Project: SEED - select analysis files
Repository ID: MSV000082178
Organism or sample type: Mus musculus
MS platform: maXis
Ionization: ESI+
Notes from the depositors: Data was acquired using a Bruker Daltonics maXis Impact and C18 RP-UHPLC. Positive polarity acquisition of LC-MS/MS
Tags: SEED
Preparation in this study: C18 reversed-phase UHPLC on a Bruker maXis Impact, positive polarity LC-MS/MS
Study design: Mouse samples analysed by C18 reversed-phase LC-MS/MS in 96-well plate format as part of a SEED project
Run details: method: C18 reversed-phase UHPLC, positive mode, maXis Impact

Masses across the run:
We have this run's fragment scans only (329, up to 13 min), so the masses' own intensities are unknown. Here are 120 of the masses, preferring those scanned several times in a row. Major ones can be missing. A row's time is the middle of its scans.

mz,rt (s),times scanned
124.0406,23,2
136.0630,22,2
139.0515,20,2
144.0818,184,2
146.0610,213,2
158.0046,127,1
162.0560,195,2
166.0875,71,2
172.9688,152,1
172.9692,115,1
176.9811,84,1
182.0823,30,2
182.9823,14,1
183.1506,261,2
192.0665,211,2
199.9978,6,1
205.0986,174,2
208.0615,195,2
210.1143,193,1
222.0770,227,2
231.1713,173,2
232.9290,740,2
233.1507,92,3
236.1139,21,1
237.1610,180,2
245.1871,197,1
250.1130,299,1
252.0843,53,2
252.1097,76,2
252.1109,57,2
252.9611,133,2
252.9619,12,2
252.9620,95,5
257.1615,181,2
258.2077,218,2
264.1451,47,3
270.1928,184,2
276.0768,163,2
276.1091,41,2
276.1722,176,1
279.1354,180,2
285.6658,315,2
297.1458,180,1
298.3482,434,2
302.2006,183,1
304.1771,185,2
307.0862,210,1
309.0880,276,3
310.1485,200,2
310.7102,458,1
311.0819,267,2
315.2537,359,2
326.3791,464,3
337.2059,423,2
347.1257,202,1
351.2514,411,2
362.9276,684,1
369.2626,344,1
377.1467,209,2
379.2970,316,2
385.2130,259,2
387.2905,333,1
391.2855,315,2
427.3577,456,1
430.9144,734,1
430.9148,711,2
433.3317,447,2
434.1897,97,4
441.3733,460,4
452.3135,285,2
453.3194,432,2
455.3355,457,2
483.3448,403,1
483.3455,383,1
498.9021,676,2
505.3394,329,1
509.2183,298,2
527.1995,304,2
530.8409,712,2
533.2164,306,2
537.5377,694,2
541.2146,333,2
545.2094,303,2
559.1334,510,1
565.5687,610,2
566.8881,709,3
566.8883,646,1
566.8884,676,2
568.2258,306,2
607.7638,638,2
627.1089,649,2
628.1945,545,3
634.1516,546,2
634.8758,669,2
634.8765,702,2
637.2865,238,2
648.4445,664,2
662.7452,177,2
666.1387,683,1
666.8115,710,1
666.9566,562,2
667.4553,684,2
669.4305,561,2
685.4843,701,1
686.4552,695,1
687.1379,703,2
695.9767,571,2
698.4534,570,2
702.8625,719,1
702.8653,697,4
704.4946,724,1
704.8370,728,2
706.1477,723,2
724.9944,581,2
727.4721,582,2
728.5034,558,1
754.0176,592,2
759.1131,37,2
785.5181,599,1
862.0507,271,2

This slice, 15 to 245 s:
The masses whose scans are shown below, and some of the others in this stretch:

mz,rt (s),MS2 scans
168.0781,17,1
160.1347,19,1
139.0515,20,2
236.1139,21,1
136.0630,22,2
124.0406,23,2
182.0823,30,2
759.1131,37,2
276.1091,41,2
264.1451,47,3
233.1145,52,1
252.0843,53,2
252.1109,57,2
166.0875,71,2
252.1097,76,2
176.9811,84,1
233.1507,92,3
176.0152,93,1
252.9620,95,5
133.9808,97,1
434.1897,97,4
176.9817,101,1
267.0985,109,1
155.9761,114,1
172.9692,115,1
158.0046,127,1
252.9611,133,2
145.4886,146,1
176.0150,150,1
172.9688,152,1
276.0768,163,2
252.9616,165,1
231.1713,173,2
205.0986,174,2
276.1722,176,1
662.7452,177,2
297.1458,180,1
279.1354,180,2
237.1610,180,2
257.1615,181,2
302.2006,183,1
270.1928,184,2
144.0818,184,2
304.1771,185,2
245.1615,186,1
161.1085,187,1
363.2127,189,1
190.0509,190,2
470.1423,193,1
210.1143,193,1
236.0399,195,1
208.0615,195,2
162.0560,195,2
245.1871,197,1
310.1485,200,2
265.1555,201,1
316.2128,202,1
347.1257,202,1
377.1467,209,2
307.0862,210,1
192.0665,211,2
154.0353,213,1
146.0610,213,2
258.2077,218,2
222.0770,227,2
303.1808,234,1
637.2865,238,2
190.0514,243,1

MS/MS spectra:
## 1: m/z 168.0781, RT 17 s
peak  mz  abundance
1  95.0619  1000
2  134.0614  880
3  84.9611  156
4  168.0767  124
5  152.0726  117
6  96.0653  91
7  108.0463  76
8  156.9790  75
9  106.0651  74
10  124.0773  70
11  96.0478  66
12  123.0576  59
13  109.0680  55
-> Spinacine, O=C(O)C1Cc2[nH]cnc2CN1; C7H9N3O2, [M+H]+. No standard was run. Much of the strong signal is not assigned to this ion.

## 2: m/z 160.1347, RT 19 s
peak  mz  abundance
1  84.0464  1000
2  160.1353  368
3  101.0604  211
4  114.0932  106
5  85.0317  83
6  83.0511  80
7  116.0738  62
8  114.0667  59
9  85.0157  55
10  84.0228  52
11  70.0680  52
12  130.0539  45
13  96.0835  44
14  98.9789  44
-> Ion formula probably C8H18NO2+. Confidence 0.89.

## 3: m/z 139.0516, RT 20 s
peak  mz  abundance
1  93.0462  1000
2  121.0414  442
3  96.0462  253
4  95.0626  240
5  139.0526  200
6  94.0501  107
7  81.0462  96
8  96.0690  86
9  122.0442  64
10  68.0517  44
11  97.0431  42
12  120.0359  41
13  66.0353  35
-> [M+H]+ of C6H6N2O2. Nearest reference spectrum Urocanic acid, O=C(O)C=Cc1c[nH]cn1; the fit is partial, so an isomer is as likely.

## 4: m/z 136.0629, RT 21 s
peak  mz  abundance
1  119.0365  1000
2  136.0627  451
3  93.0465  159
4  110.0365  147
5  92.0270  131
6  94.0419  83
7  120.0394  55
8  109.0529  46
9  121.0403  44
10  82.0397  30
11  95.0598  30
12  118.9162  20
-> [M+H]+ of C5H5N5. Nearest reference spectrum Adenine, Nc1ncnc2[nH]cnc12; the fit is partial, so an isomer is as likely.

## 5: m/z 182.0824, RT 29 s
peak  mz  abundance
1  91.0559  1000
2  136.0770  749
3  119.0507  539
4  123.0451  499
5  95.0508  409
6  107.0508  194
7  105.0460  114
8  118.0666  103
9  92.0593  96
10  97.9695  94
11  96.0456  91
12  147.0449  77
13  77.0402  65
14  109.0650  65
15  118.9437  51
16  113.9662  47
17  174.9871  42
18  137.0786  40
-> Neutral formula C9H11NO3 ([M+H]+); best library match Tyrosine, SMILES NC(Cc1ccc(O)cc1)C(=O)O.

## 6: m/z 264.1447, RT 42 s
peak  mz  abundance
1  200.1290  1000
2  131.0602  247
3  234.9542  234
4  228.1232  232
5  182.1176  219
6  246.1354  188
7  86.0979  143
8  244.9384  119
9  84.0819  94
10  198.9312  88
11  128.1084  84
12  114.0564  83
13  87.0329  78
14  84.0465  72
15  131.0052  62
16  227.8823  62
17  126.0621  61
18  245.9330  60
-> Peaks explained: 246.1354 C11H20NO5+, 228.1232 C11H18NO4+, 200.1290 C10H18NO3+, 182.1176 C10H16NO2+. Ion C11H22NO6+, likely [M+H]+ of C11H21NO6; structure open. Confidence 0.80.

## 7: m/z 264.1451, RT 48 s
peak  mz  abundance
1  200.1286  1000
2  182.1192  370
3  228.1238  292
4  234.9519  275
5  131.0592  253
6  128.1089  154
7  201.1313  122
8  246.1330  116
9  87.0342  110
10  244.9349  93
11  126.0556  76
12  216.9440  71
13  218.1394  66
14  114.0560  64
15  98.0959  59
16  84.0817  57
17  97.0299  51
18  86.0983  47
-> Ion C11H22NO6+, likely [M+H]+ of C11H21NO6; structure open. Confidence 0.96. Likely class: Carboxylic acids and derivatives.
Possible structures for C11H21NO6 [M+H]+ (probability):
CC(C)CC(NCC(=O)C(O)C(O)CO)C(=O)O (19%)
CC(C)CC(NCC1(O)OCC(O)C1O)C(=O)O (in silico) (16%)
none of these (65%)

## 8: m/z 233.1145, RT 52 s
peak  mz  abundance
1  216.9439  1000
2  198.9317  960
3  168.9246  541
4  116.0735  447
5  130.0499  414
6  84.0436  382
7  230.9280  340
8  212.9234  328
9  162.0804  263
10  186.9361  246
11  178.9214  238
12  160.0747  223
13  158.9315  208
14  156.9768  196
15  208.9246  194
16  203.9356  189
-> Ion formula C9H17N2O5+; adduct and structure open. This scan alone may not settle the call. Much of the strong signal is not assigned to this ion.

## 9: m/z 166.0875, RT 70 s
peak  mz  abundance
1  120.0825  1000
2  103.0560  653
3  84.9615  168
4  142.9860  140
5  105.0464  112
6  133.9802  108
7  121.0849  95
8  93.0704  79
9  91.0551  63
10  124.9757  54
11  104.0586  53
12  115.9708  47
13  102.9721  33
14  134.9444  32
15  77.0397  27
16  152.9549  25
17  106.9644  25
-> Phenylalanine, NC(Cc1ccccc1)C(=O)O; C9H11NO2, [M+H]+. No standard was run. Confidence 0.91.
Possible structures for C9H11NO2 [M+H]+ (probability):
Phenylalanine, NC(Cc1ccccc1)C(=O)O (91%)
none of these (9%)

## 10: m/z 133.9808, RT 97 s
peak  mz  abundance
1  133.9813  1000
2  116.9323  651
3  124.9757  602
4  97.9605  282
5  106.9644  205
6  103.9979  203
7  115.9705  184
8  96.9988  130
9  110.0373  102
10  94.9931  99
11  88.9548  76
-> Likely inorganic or metal-containing ion. Confidence 0.80.

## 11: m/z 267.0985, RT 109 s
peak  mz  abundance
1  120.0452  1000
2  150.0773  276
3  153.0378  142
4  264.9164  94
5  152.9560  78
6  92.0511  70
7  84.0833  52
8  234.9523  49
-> [M+H]+ of C12H14N2O5; best candidate, uncertain: Aminobenzoyl-glutamate, Nc1ccc(C(=O)NC(CCC(=O)O)C(=O)O)cc1. Confidence 0.62.
Possible structures for C12H14N2O5 [M+H]+ (probability):
Aminobenzoyl-glutamate, Nc1ccc(C(=O)NC(CCC(=O)O)C(=O)O)cc1 (62%)
none of these (38%)

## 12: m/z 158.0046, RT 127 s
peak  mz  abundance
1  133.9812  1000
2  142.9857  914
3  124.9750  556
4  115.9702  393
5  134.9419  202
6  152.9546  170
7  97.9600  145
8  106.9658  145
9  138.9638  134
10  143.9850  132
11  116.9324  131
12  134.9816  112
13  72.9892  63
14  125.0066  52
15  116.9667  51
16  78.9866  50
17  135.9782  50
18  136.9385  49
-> Likely inorganic or metal-containing ion. Confidence 0.80.

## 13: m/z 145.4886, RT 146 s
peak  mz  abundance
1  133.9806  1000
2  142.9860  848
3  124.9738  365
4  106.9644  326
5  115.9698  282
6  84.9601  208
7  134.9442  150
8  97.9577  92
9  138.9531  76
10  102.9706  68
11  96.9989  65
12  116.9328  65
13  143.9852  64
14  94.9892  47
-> Likely inorganic or metal-containing ion. Confidence 0.80.

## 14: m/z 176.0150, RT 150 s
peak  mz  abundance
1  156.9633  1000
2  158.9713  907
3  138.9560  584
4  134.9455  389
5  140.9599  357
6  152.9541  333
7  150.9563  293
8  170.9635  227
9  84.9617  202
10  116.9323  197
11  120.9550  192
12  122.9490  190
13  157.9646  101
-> Likely inorganic or metal-containing ion. Confidence 0.80.

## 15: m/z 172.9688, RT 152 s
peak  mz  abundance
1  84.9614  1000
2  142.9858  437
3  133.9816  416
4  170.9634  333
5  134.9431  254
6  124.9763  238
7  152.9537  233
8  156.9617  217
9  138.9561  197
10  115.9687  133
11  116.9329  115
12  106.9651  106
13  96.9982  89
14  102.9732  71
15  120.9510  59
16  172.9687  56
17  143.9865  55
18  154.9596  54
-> Likely inorganic or metal-containing ion. Confidence 0.80.

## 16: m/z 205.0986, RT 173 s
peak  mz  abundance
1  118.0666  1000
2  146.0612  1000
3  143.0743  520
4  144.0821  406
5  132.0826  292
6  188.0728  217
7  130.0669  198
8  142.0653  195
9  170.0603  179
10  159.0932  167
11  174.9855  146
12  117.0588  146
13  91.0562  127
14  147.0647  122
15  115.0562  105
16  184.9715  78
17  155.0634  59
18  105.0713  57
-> [M+H]+, C11H12N2O2, NC(Cc1c[nH]c2ccccc12)C(=O)O, Tryptophan [level 2]

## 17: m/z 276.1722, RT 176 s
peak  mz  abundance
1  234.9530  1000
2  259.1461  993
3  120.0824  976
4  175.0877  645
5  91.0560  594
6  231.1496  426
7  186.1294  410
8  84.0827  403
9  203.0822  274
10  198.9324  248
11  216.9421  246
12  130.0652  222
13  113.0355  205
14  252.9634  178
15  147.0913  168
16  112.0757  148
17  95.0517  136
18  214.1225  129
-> Ion formula probably C15H22N3O2+. Confidence 0.90. Likely class: Carboxylic acids and derivatives. This scan alone may not settle the call.
Possible structures for C15H21N3O2 [M+H]+ (probability):
3-(4-aminobutyl)-6-benzylpiperazine-2,5-dione, NCCCCC1NC(=O)C(Cc2ccccc2)NC1=O (33%)
none of these (67%)

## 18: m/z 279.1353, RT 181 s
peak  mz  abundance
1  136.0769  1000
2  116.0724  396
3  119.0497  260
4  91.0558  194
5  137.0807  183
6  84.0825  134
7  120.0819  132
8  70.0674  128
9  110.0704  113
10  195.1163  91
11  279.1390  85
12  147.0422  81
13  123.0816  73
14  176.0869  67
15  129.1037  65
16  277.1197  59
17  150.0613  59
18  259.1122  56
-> Fragments: 136.0769 C8H10NO+, 120.0819 C8H10N+, 119.0497 C8H7O+, 116.0724 C5H10NO2+, 91.0558 C7H7+, 84.0825 C5H10N+. Ion C14H19N2O4+, likely [M+H]+ of C14H18N2O4; structure open. Confidence 0.94.

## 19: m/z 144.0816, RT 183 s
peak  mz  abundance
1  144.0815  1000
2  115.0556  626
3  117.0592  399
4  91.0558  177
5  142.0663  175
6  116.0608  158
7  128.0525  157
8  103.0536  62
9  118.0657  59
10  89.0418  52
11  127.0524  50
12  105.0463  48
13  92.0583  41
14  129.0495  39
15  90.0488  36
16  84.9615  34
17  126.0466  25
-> Peaks explained: 118.0657 C8H8N+, 115.0556 C9H7+, 103.0536 C8H7+, 91.0558 C7H7+. Ion formula C10H10N+; adduct and structure open. Confidence 1.00. Likely class: Indoles and derivatives.

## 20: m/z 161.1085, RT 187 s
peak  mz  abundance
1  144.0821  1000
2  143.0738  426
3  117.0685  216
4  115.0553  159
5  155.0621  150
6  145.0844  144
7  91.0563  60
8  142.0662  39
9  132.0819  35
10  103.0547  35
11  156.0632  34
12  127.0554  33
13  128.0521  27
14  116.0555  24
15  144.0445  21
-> Assigned product ions: 144.0821 C10H10N+, 115.0553 C9H7+. Likely Tryptamine, NCCc1c[nH]c2ccccc12 (C10H12N2, [M+H]+). Confidence 0.83.
Possible structures for C10H12N2 [M+H]+ (probability):
Tryptamine, NCCc1c[nH]c2ccccc12 (83%)
none of these (17%)

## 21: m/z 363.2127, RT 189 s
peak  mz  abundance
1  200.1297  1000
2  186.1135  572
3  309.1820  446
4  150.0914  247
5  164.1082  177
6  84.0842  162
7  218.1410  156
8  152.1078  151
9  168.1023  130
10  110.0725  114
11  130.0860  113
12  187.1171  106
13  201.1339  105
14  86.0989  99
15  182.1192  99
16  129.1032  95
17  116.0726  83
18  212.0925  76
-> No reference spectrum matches. Formula candidates: C16H31N2O7+ 0.15. Precursor loses 3 H2O to 309.1820. Fragments with one fitting formula: 116.0726 C5H10NO2+.

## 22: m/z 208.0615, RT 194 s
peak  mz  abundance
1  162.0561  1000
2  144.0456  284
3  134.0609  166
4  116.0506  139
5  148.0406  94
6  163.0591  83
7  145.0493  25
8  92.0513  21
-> Ion C10H10NO4+, likely [M+H]+ of C10H9NO4; structure open. Confidence 1.00.
Possible structures for C10H9NO4 [M+H]+ (probability):
2-(7-hydroxy-2-oxo-1,3-dihydroindol-3-yl)acetic acid, O=C(O)CC1C(=O)Nc2c(O)cccc21 (14%)
2-(6-hydroxy-2-oxo-1,3-dihydroindol-3-yl)acetic acid, O=C(O)CC1C(=O)Nc2cc(O)ccc21 (5%)
2-(5-hydroxy-2-oxo-1,3-dihydroindol-3-yl)acetic acid, O=C(O)CC1C(=O)Nc2ccc(O)cc21 (in silico) (3%)
none of these (78%)

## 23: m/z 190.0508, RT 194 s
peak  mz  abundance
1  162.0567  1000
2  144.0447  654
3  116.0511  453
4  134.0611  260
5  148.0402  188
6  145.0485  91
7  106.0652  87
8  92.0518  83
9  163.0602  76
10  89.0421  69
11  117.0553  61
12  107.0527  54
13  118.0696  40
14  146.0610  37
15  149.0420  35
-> Appears at about the same time as scan 22, and together they fit one molecule, C10H9NO4, as [M+H]+ there and [M+H-H2O]+ here. Going by this scan only: Likely metal adduct ion. Confidence 0.68.

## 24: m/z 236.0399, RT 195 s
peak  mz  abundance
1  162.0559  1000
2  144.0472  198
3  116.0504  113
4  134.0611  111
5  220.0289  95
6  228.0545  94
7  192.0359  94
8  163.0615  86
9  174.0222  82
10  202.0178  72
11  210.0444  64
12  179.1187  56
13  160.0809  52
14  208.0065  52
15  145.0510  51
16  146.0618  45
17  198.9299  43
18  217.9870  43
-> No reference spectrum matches. Formula candidates: C8H11FNO4S+ 0.21.

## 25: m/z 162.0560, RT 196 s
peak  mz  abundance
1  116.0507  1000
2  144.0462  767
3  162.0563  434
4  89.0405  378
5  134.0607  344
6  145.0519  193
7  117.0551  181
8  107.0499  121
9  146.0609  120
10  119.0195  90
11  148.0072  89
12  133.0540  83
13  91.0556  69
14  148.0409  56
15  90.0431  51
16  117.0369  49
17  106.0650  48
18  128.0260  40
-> Assigned ions: 144.0462 C9H6NO+, 116.0507 C8H6N+. Ion formula C9H8NO2+; adduct and structure open. Possibly formed in the source. Confidence 1.00.

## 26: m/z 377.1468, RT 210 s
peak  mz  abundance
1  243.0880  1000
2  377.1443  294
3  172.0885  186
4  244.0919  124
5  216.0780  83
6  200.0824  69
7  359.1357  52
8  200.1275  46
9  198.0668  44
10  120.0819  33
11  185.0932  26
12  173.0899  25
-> Formula C17H20N4O6, ion [M+H]+. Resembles Riboflavin (Cc1cc2nc3c(=O)[nH]c(=O)nc-3n(CC(O)C(O)C(O)CO)c2cc1C) but not peak for peak; possibly an isomer.

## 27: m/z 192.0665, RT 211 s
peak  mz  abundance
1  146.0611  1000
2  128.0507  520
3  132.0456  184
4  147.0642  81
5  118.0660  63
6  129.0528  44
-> C10H9NO3, seen as [M+H]+. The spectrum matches (2-oxo-2,3-dihydro-1H-indol-3-yl)acetic acid, O=C(O)CC1C(O)=Nc2ccccc21 (MSI level 2). The spectrum does not separate it from 2-oxo-1,2,3,4-tetrahydroquinoline-4-carboxylic acid (O=C1CC(C(=O)O)c2ccccc2N1).

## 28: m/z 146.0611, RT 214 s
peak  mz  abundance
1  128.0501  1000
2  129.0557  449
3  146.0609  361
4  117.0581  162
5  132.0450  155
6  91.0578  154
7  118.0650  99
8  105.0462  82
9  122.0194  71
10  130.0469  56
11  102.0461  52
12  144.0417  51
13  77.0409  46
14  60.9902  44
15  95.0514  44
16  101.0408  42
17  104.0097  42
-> Ion formula C9H8NO+; adduct and structure open. Confidence 1.00. Likely class: Isoquinolines and derivatives.

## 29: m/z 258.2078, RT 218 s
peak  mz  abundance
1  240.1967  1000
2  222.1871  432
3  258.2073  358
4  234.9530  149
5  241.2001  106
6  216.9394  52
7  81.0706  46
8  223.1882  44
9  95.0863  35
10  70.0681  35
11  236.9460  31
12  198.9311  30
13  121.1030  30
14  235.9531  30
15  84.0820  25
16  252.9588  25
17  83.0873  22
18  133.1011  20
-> Ion C14H28NO3+, likely [M+H]+ of C14H27NO3; structure open. Confidence 0.97.

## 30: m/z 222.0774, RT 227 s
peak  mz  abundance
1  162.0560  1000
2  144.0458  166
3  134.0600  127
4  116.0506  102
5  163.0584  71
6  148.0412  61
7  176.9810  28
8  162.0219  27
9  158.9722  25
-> Peaks explained: 162.0560 C9H8NO2+, 148.0412 C8H6NO2+, 144.0458 C9H6NO+, 134.0600 C8H8NO+, 116.0506 C8H6N+. Ion C11H12NO4+, likely [M+H]+ of C11H11NO4; structure open. Confidence 0.99. Likely class: Indoles and derivatives.
Possible structures for C11H11NO4 [M+H]+ (probability):
Methyl 5-hydroxyoxindole-3-acetate, COC(=O)CC1C(=O)Nc2ccc(O)cc21 (11%)
3,5-dihydroxy-3-(2-oxopropyl)-1H-indol-2-one, CC(=O)CC1(O)C(=O)Nc2ccc(O)cc21 (5%)
none of these (84%)

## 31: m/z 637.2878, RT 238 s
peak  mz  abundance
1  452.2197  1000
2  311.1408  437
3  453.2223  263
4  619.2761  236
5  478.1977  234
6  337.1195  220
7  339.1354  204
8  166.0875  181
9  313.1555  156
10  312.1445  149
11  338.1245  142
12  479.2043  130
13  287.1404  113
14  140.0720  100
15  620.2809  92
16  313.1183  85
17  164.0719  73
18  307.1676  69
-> Ion C33H41N4O9+, likely [M+H]+ of C33H40N4O9; structure open. Confidence 0.94.
Possible structures for C33H40N4O9 [M+H]+ (probability):
CC1=C(CCC(=O)O)C(=Cc2[nH]c(CC3NC(=O)C(C(O)CO)=C3C)c(C)c2CCC(=O)O)N=C1C=C1NC(=O)C(C)=C1CCO (in silico) (6%)
Cc1c(C=O)[nH]c(Cc2[nH]c3c(c2C)C(=O)C(C(=O)O)C3c2[nH]c(CC3NC(=O)C(CO)C3C)c(C)c2CCC(=O)O)c1CCO (in silico) (4%)
none of these (90%)

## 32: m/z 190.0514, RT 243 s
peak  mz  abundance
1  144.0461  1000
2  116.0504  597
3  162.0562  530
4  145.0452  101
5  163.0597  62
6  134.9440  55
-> Likely Kynurenic acid, O=C(O)c1cc(=O)c2ccccc2[nH]1 (C10H7NO3, [M+H]+). Confidence 0.77. Likely class: Quinolines and derivatives.
Possible structures for C10H7NO3 [M+H]+ (probability):
Kynurenic acid, O=C(O)c1cc(=O)c2ccccc2[nH]1 (77%)
8-hydroxy-2-quinolinecarboxylic acid, O=C(O)c1ccc2cccc(O)c2n1 (5%)
none of these (18%)

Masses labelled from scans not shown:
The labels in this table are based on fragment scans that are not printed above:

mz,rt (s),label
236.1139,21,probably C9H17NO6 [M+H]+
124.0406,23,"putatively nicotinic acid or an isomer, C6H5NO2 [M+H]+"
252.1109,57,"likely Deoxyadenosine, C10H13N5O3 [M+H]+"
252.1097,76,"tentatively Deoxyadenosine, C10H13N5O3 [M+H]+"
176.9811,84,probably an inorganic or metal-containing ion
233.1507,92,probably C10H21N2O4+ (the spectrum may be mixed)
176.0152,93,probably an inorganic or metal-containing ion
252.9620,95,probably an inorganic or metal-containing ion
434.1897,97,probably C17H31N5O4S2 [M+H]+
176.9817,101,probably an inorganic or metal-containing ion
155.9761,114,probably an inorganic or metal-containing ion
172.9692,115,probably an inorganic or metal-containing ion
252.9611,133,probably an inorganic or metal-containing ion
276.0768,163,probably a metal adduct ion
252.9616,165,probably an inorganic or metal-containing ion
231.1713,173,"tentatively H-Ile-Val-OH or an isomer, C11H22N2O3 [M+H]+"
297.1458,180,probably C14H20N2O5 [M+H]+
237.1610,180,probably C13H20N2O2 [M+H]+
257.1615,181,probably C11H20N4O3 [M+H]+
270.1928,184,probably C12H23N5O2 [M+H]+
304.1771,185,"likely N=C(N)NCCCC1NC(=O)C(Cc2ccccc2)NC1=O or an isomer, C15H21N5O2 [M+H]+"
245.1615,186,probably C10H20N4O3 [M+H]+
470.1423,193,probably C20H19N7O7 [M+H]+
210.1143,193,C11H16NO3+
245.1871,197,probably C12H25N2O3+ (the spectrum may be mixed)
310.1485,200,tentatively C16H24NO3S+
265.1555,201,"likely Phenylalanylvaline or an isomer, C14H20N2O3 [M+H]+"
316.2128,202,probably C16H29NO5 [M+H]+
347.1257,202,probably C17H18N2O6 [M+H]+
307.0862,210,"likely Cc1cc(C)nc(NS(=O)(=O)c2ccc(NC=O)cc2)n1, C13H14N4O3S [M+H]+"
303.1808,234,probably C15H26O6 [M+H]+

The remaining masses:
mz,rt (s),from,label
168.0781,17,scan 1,"likely Spinacine, C7H9N3O2 [M+H]+ (the spectrum may be mixed)"
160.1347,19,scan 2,tentatively C8H18NO2+
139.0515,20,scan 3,"tentatively Urocanic acid or an isomer, C6H6N2O2 [M+H]+"
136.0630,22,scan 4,"tentatively Adenine or an isomer, C5H5N5 [M+H]+"
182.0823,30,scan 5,"putatively Tyrosine, C9H11NO3 [M+H]+"
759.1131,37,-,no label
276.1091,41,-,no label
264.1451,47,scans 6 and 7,probably C11H21NO6 [M+H]+
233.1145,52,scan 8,probably C9H17N2O5+ (the spectrum may be mixed)
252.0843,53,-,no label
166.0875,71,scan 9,"Phenylalanine, C9H11NO2 [M+H]+"
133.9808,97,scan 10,probably an inorganic or metal-containing ion
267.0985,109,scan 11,"tentatively Aminobenzoyl-glutamate, C12H14N2O5 [M+H]+"
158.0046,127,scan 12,probably an inorganic or metal-containing ion
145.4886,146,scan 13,probably an inorganic or metal-containing ion
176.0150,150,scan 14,probably an inorganic or metal-containing ion
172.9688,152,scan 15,probably an inorganic or metal-containing ion
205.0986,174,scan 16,"putatively Tryptophan, C11H12N2O2 [M+H]+"
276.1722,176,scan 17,tentatively C15H22N3O2+
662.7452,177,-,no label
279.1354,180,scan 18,probably C14H18N2O4 [M+H]+
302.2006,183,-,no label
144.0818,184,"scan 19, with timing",probably [M+H-NH3]+ of the molecule that gives 161.1085 (likely Tryptamine)
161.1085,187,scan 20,"likely Tryptamine, C10H12N2 [M+H]+"
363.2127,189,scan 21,no label
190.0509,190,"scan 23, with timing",probably [M+H-H2O]+ of the molecule that gives 208.0615 (C10H9NO4)
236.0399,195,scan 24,no label
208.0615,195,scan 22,probably C10H9NO4 [M+H]+
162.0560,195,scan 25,C9H8NO2+
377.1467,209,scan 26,"tentatively Riboflavin or an isomer, C17H20N4O6 [M+H]+"
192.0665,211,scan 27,"putatively (2-oxo-2,3-dihydro-1H-indol-3-yl)acetic acid or an isomer, C10H9NO3 [M+H]+"
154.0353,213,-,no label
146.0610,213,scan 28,C9H8NO+
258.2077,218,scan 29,probably C14H27NO3 [M+H]+
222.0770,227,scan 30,probably C11H11NO4 [M+H]+
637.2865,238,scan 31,probably C33H40N4O9 [M+H]+
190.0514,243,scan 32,"likely Kynurenic acid, C10H7NO3 [M+H]+"

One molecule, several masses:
- At 187 s, 2 masses probably come from one molecule, likely Tryptamine (C10H12N2): 161.1085 [M+H]+ and 144.0818 [M+H-NH3]+.
- At 195 s, 2 masses probably come from one molecule, C10H9NO4: 208.0615 [M+H]+ and 190.0509 [M+H-H2O]+.